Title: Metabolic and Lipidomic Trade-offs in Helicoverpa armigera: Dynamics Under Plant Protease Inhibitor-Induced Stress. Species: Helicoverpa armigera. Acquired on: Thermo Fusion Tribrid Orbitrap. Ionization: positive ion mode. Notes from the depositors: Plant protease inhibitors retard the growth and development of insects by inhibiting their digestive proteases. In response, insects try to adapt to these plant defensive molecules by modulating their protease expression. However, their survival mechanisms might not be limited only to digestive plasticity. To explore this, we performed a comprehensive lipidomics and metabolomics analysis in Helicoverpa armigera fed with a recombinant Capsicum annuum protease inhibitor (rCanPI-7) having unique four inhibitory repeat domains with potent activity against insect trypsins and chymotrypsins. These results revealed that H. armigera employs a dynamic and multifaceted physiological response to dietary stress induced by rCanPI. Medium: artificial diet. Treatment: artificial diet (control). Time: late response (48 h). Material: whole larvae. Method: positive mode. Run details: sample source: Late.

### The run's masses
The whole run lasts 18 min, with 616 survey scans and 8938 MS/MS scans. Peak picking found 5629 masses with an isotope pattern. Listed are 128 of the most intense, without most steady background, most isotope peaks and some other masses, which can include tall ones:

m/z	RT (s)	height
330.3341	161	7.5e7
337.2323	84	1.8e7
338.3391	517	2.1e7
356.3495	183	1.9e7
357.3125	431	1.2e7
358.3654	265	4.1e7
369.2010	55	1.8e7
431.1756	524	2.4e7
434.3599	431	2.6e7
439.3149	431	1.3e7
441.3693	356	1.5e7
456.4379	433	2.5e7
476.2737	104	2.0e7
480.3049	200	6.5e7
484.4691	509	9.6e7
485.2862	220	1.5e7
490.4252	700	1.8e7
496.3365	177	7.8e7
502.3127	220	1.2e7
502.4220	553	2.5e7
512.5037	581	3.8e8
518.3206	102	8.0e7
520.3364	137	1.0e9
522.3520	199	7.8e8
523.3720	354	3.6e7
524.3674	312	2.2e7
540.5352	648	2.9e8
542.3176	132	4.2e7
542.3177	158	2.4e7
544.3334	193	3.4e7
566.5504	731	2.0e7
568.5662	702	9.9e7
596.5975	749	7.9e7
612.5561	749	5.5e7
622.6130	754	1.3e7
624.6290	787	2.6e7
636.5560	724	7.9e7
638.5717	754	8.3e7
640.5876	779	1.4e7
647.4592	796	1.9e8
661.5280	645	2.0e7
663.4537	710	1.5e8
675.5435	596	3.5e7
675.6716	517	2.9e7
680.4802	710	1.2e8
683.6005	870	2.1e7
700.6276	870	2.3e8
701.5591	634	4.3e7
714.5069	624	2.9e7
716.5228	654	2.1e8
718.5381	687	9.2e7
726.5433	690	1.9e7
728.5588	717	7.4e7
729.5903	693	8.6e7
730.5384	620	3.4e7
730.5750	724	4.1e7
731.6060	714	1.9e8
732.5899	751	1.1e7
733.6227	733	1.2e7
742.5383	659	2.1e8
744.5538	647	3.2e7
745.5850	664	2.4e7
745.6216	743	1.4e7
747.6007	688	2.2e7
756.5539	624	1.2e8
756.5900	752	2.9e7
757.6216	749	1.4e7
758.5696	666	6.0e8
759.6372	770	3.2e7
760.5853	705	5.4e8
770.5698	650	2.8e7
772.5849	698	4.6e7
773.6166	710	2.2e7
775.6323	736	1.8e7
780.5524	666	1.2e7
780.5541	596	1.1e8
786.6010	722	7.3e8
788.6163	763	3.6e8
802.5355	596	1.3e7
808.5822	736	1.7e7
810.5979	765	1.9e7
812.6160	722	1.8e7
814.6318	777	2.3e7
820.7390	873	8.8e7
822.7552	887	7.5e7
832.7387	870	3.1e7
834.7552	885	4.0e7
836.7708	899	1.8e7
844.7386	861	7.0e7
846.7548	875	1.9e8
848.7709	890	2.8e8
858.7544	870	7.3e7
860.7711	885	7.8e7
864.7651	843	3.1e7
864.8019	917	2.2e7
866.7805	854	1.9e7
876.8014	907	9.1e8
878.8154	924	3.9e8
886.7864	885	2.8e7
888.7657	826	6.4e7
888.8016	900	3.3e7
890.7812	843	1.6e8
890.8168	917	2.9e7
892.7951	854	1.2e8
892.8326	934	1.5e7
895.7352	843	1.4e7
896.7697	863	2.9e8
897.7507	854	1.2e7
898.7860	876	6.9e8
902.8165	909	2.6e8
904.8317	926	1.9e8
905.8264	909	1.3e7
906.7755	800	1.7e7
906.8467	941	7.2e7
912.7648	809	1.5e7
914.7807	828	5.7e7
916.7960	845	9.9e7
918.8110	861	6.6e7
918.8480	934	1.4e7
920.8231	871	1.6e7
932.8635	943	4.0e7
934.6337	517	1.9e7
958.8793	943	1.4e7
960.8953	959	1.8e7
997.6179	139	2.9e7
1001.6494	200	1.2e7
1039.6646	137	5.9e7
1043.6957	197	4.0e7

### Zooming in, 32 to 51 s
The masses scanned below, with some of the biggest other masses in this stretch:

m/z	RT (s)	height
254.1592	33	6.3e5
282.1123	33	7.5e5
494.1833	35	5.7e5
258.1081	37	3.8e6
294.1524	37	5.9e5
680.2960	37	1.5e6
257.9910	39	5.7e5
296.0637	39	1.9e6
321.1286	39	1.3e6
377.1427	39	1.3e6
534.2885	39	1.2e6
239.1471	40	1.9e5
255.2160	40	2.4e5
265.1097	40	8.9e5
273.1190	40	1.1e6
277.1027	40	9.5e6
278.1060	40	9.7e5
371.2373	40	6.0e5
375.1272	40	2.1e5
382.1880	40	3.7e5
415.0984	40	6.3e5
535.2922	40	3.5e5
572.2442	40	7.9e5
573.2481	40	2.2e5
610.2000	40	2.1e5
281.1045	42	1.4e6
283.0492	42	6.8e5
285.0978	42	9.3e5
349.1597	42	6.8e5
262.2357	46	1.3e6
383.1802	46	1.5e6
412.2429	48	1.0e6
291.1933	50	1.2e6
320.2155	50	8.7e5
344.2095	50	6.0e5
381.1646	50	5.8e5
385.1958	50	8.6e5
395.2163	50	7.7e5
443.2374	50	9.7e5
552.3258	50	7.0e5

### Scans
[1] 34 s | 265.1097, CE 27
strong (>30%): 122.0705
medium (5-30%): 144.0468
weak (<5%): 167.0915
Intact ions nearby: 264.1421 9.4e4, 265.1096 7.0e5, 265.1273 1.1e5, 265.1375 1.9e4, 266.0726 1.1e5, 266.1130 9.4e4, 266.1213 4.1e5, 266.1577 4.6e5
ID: Ion formula C12H17N4OS+; adduct and structure open. Likely class: Diazines.
Peak assignments:
122.0705 = C6H8N3+
144.0468 = C6H10NOS+
167.0915 = C7H11N4O+

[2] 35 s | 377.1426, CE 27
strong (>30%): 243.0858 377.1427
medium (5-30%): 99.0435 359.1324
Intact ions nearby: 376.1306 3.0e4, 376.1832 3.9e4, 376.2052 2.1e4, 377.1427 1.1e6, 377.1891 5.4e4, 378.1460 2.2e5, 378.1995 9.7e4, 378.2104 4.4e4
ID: Likely Riboflavin, Cc1cc2nc3c(=O)[nH]c(=O)nc-3n(CC(O)C(O)C(O)CO)c2cc1C (C17H20N4O6, [M+H]+).
Structure candidates for C17H20N4O6 [M+H]+, most likely first:
Riboflavin, Cc1cc2nc3c(=O)[nH]c(=O)nc-3n(CC(O)C(O)C(O)CO)c2cc1C (0.89)
not listed (0.11)
Peak assignments:
99.0435 = C5H7O2+
359.1324 = C17H19N4O5+
377.1427 = precursor

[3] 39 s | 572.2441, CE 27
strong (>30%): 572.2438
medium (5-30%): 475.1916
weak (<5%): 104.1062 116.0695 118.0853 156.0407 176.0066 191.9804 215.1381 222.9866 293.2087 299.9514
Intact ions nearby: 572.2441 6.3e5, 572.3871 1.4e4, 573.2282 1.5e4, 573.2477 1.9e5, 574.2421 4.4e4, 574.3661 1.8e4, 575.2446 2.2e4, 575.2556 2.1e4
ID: Fragments with one fitting formula: 118.0853 C5H12NO2+, 116.0695 C5H10NO2+, 104.1062 C5H14NO+. Tentative formulas, best first: C21H44NNaO13P+ 0.12.

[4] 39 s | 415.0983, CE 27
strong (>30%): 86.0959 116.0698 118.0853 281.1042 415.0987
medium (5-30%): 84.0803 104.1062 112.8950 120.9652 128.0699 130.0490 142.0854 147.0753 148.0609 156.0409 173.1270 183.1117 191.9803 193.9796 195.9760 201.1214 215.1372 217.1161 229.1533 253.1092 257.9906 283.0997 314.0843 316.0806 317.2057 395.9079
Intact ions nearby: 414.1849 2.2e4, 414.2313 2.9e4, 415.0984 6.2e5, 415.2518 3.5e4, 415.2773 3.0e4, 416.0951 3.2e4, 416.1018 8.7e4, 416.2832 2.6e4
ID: Appears at about the same time as scan 2, and the two masses fit one molecule, C17H20N4O6, as [M+H]+ there and [M+K]+ here. Without that clue: Fragments with one fitting formula: 130.0490 C5H8NO3+, 118.0853 C5H12NO2+, 116.0698 C5H10NO2+, 104.1062 C5H14NO+, 86.0959 C5H12N+, 84.0803 C5H10N+.

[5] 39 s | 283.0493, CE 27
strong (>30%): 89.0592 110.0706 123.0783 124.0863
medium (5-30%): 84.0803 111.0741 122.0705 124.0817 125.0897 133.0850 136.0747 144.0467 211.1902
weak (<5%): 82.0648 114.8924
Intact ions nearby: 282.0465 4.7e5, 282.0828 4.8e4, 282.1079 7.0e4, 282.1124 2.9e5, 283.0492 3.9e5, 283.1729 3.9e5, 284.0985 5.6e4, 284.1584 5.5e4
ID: Fragments with one fitting formula: 89.0592 C4H9O2+. Tentative formulas, best first: C10H11N4O4S+ 0.42. The spectrum may be mixed.

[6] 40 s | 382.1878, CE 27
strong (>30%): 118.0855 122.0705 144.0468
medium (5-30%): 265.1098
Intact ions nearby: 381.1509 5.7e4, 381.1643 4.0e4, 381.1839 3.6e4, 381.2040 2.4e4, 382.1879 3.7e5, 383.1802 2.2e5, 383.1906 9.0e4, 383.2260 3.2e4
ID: Fragments with one fitting formula: 118.0855 C5H12NO2+. Tentative formulas, best first: C16H32NO7S+ 0.10.

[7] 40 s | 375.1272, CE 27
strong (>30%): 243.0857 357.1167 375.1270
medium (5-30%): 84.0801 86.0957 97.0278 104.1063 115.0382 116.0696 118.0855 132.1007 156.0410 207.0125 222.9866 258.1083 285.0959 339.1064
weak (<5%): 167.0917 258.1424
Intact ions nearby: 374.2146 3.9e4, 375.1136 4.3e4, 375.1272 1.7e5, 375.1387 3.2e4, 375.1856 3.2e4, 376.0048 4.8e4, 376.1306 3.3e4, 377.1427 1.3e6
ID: Ion formula probably C17H19N4O6+.
Peak assignments:
84.0801 = C5H10N+
86.0957 = C5H12N+
97.0278 = C5H5O2+
115.0382 = C5H7O3+
116.0696 = C5H10NO2+
118.0855 = C5H12NO2+
243.0857 = C12H11N4O2+
285.0959 = C14H13N4O3+
339.1064 = C17H15N4O4+
357.1167 = C17H17N4O5+
375.1270 = precursor

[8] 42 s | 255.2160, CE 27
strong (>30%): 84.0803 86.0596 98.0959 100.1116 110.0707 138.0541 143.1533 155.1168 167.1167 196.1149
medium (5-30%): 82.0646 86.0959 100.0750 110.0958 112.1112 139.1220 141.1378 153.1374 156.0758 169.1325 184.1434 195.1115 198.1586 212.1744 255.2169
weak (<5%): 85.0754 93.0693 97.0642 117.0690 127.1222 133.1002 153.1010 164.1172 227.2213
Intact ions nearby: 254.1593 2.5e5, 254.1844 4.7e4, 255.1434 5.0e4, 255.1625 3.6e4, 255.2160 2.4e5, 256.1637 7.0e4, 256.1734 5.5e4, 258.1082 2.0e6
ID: Fragments with one fitting formula: 153.1374 C9H17N2+, 143.1533 C8H19N2+, 141.1378 C8H17N2+, 139.1220 C8H15N2+, 112.1112 C7H14N+, 110.0958 C7H12N+, 100.1116 C6H14N+, 98.0959 C6H12N+, 86.0959 C5H12N+, 86.0596 C4H8NO+, 84.0803 C5H10N+, 82.0646 C5H8N+. The spectrum may be mixed.

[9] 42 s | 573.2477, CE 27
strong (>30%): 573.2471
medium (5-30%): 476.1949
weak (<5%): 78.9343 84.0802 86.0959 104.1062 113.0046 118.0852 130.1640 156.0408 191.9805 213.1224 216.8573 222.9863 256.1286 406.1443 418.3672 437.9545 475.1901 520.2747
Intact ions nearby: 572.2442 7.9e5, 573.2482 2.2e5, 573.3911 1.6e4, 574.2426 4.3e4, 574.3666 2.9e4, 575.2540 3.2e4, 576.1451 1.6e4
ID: Fragments with one fitting formula: 118.0852 C5H12NO2+, 104.1062 C5H14NO+, 86.0959 C5H12N+, 84.0802 C5H10N+.

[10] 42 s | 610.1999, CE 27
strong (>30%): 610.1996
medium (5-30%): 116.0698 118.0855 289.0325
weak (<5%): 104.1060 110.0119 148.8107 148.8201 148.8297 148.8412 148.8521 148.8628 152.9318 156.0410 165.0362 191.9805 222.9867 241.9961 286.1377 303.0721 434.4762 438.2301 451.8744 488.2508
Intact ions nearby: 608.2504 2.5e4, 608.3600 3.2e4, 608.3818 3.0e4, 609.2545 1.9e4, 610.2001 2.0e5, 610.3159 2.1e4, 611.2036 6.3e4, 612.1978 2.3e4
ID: Fragments with one fitting formula: 118.0855 C5H12NO2+, 116.0698 C5H10NO2+, 104.1060 C5H14NO+.

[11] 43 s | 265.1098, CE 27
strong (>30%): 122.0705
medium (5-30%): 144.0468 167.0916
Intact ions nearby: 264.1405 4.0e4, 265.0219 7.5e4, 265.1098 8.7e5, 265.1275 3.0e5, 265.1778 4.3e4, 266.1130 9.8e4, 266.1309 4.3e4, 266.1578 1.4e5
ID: Ion formula probably C12H17N4OS+.
Peak assignments:
122.0705 = C6H8N3+
144.0468 = C6H10NOS+
167.0916 = C7H11N4O+

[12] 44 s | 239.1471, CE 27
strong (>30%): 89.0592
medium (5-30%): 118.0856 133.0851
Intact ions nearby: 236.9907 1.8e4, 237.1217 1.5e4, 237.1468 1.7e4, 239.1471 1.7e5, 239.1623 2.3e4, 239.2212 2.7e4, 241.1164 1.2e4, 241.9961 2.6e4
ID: Likely pentaethylene glycol, OCCOCCOCCOCCOCCO (C10H22O6, [M+H]+). Likely class: Organooxygen compounds.
Structure candidates for C10H22O6 [M+H]+, most likely first:
pentaethylene glycol, OCCOCCOCCOCCOCCO (0.88)
not listed (0.12)
Peak assignments:
89.0592 = C4H9O2+ (*CCOCCO)
133.0851 = C6H13O3+ (*CCOCCOCCO)

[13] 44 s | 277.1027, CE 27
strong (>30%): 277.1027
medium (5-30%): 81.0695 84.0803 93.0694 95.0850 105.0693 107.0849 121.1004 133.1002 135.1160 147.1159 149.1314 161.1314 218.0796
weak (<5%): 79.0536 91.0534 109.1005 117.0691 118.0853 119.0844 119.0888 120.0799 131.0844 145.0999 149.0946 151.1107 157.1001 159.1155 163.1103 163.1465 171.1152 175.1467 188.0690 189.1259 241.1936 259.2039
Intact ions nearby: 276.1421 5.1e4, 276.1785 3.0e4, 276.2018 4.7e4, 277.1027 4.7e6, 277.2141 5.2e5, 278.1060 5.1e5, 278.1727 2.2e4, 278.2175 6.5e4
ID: Appears at about the same time as scan 12, and the two masses fit one molecule, C10H22O6, as [M+H]+ there and [M+K]+ here. From this scan alone: Ion formula probably C10H17N2O7+. The call may need more than this one scan.
Peak assignments:
79.0536 = C6H7+
81.0695 = C6H9+
84.0803 = C5H10N+
91.0534 = C7H7+
93.0694 = C7H9+
95.0850 = C7H11+
105.0693 = C8H9+
107.0849 = C8H11+
109.1005 = C8H13+
117.0691 = C9H9+
118.0853 = C5H12NO2+
119.0844 = C9H11+
120.0799 = C8H10N+
121.1004 = C9H13+
277.1027 = precursor

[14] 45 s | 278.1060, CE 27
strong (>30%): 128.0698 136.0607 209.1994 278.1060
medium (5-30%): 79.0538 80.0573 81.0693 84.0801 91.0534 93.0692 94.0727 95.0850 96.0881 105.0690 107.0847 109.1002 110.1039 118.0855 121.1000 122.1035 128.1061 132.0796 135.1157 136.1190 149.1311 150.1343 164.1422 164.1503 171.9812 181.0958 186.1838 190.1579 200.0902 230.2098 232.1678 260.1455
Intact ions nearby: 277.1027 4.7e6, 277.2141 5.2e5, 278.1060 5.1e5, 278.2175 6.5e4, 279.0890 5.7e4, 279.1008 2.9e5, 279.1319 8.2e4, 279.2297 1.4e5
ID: Fragments with one fitting formula: 118.0855 C5H12NO2+, 107.0847 C8H11+, 105.0690 C8H9+, 95.0850 C7H11+, 93.0692 C7H9+, 84.0801 C5H10N+, 81.0693 C6H9+, 79.0538 C6H7+.

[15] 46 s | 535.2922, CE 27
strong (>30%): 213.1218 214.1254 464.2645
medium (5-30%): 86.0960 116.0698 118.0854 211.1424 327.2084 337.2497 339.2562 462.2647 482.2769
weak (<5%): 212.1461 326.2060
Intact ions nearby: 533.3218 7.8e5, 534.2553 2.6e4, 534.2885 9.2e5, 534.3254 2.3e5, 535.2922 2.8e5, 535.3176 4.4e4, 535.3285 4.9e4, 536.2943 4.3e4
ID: Ion formula probably C26H40N5O7+. What was isolated is the M+1 isotope of that ion.

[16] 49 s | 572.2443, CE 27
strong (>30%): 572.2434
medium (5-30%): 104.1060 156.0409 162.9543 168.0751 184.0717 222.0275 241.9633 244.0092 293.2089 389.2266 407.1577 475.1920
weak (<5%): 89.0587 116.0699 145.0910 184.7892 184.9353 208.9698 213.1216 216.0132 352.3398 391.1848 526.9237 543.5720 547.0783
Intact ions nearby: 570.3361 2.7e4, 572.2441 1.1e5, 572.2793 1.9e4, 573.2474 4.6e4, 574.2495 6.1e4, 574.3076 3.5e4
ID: Fragments with one fitting formula: 116.0699 C5H10NO2+, 104.1060 C5H14NO+, 89.0587 C4H9O2+.

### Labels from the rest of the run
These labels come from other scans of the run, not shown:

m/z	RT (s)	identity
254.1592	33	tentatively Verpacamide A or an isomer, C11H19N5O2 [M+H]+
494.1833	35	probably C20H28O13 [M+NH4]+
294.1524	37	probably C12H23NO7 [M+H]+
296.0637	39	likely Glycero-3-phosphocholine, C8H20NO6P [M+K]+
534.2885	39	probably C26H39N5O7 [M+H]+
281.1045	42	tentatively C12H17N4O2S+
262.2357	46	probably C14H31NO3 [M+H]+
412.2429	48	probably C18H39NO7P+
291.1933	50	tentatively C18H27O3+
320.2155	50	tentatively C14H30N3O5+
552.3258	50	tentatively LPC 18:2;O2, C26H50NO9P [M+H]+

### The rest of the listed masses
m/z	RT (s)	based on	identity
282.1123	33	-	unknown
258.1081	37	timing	probably [M+H]+ of the molecule that gives 296.0637 (likely Glycero-3-phosphocholine)
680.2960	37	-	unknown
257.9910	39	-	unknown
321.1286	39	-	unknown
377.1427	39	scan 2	likely Riboflavin, C17H20N4O6 [M+H]+
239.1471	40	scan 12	likely pentaethylene glycol, C10H22O6 [M+H]+, usually a lab contaminant
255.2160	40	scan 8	unknown
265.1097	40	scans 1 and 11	C12H17N4OS+
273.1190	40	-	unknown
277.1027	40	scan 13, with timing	tentatively C10H17N2O7+, though it may just be [M+K]+ of the molecule that gives 239.1471 (likely pentaethylene glycol), usually a lab contaminant
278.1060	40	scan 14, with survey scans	probably an isotope peak of 277.1027
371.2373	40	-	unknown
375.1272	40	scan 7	tentatively C17H19N4O6+
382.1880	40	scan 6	unknown
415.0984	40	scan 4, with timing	probably [M+K]+ of the molecule that gives 377.1427 (likely Riboflavin)
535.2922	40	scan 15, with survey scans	probably an isotope peak of 534.2885
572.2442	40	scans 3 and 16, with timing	probably [M+K]+ of the molecule that gives 534.2885 (C26H39N5O7)
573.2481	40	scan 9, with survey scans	probably an isotope peak of 572.2442
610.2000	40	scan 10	unknown
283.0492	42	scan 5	unknown
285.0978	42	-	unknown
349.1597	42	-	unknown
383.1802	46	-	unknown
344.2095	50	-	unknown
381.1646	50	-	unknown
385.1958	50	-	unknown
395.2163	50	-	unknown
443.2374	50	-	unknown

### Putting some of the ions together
- At 39 s, 2 masses probably come from one molecule, likely Riboflavin (C17H20N4O6): 377.1427 [M+H]+ and 415.0984 [M+K]+.
- At 39 s, 2 masses probably come from one molecule, likely Glycero-3-phosphocholine (C8H20NO6P): 296.0637 [M+K]+ and 258.1081 [M+H]+.
- At 39 s, 2 masses probably come from one molecule, C26H39N5O7: 534.2885 [M+H]+ and 572.2442 [M+K]+.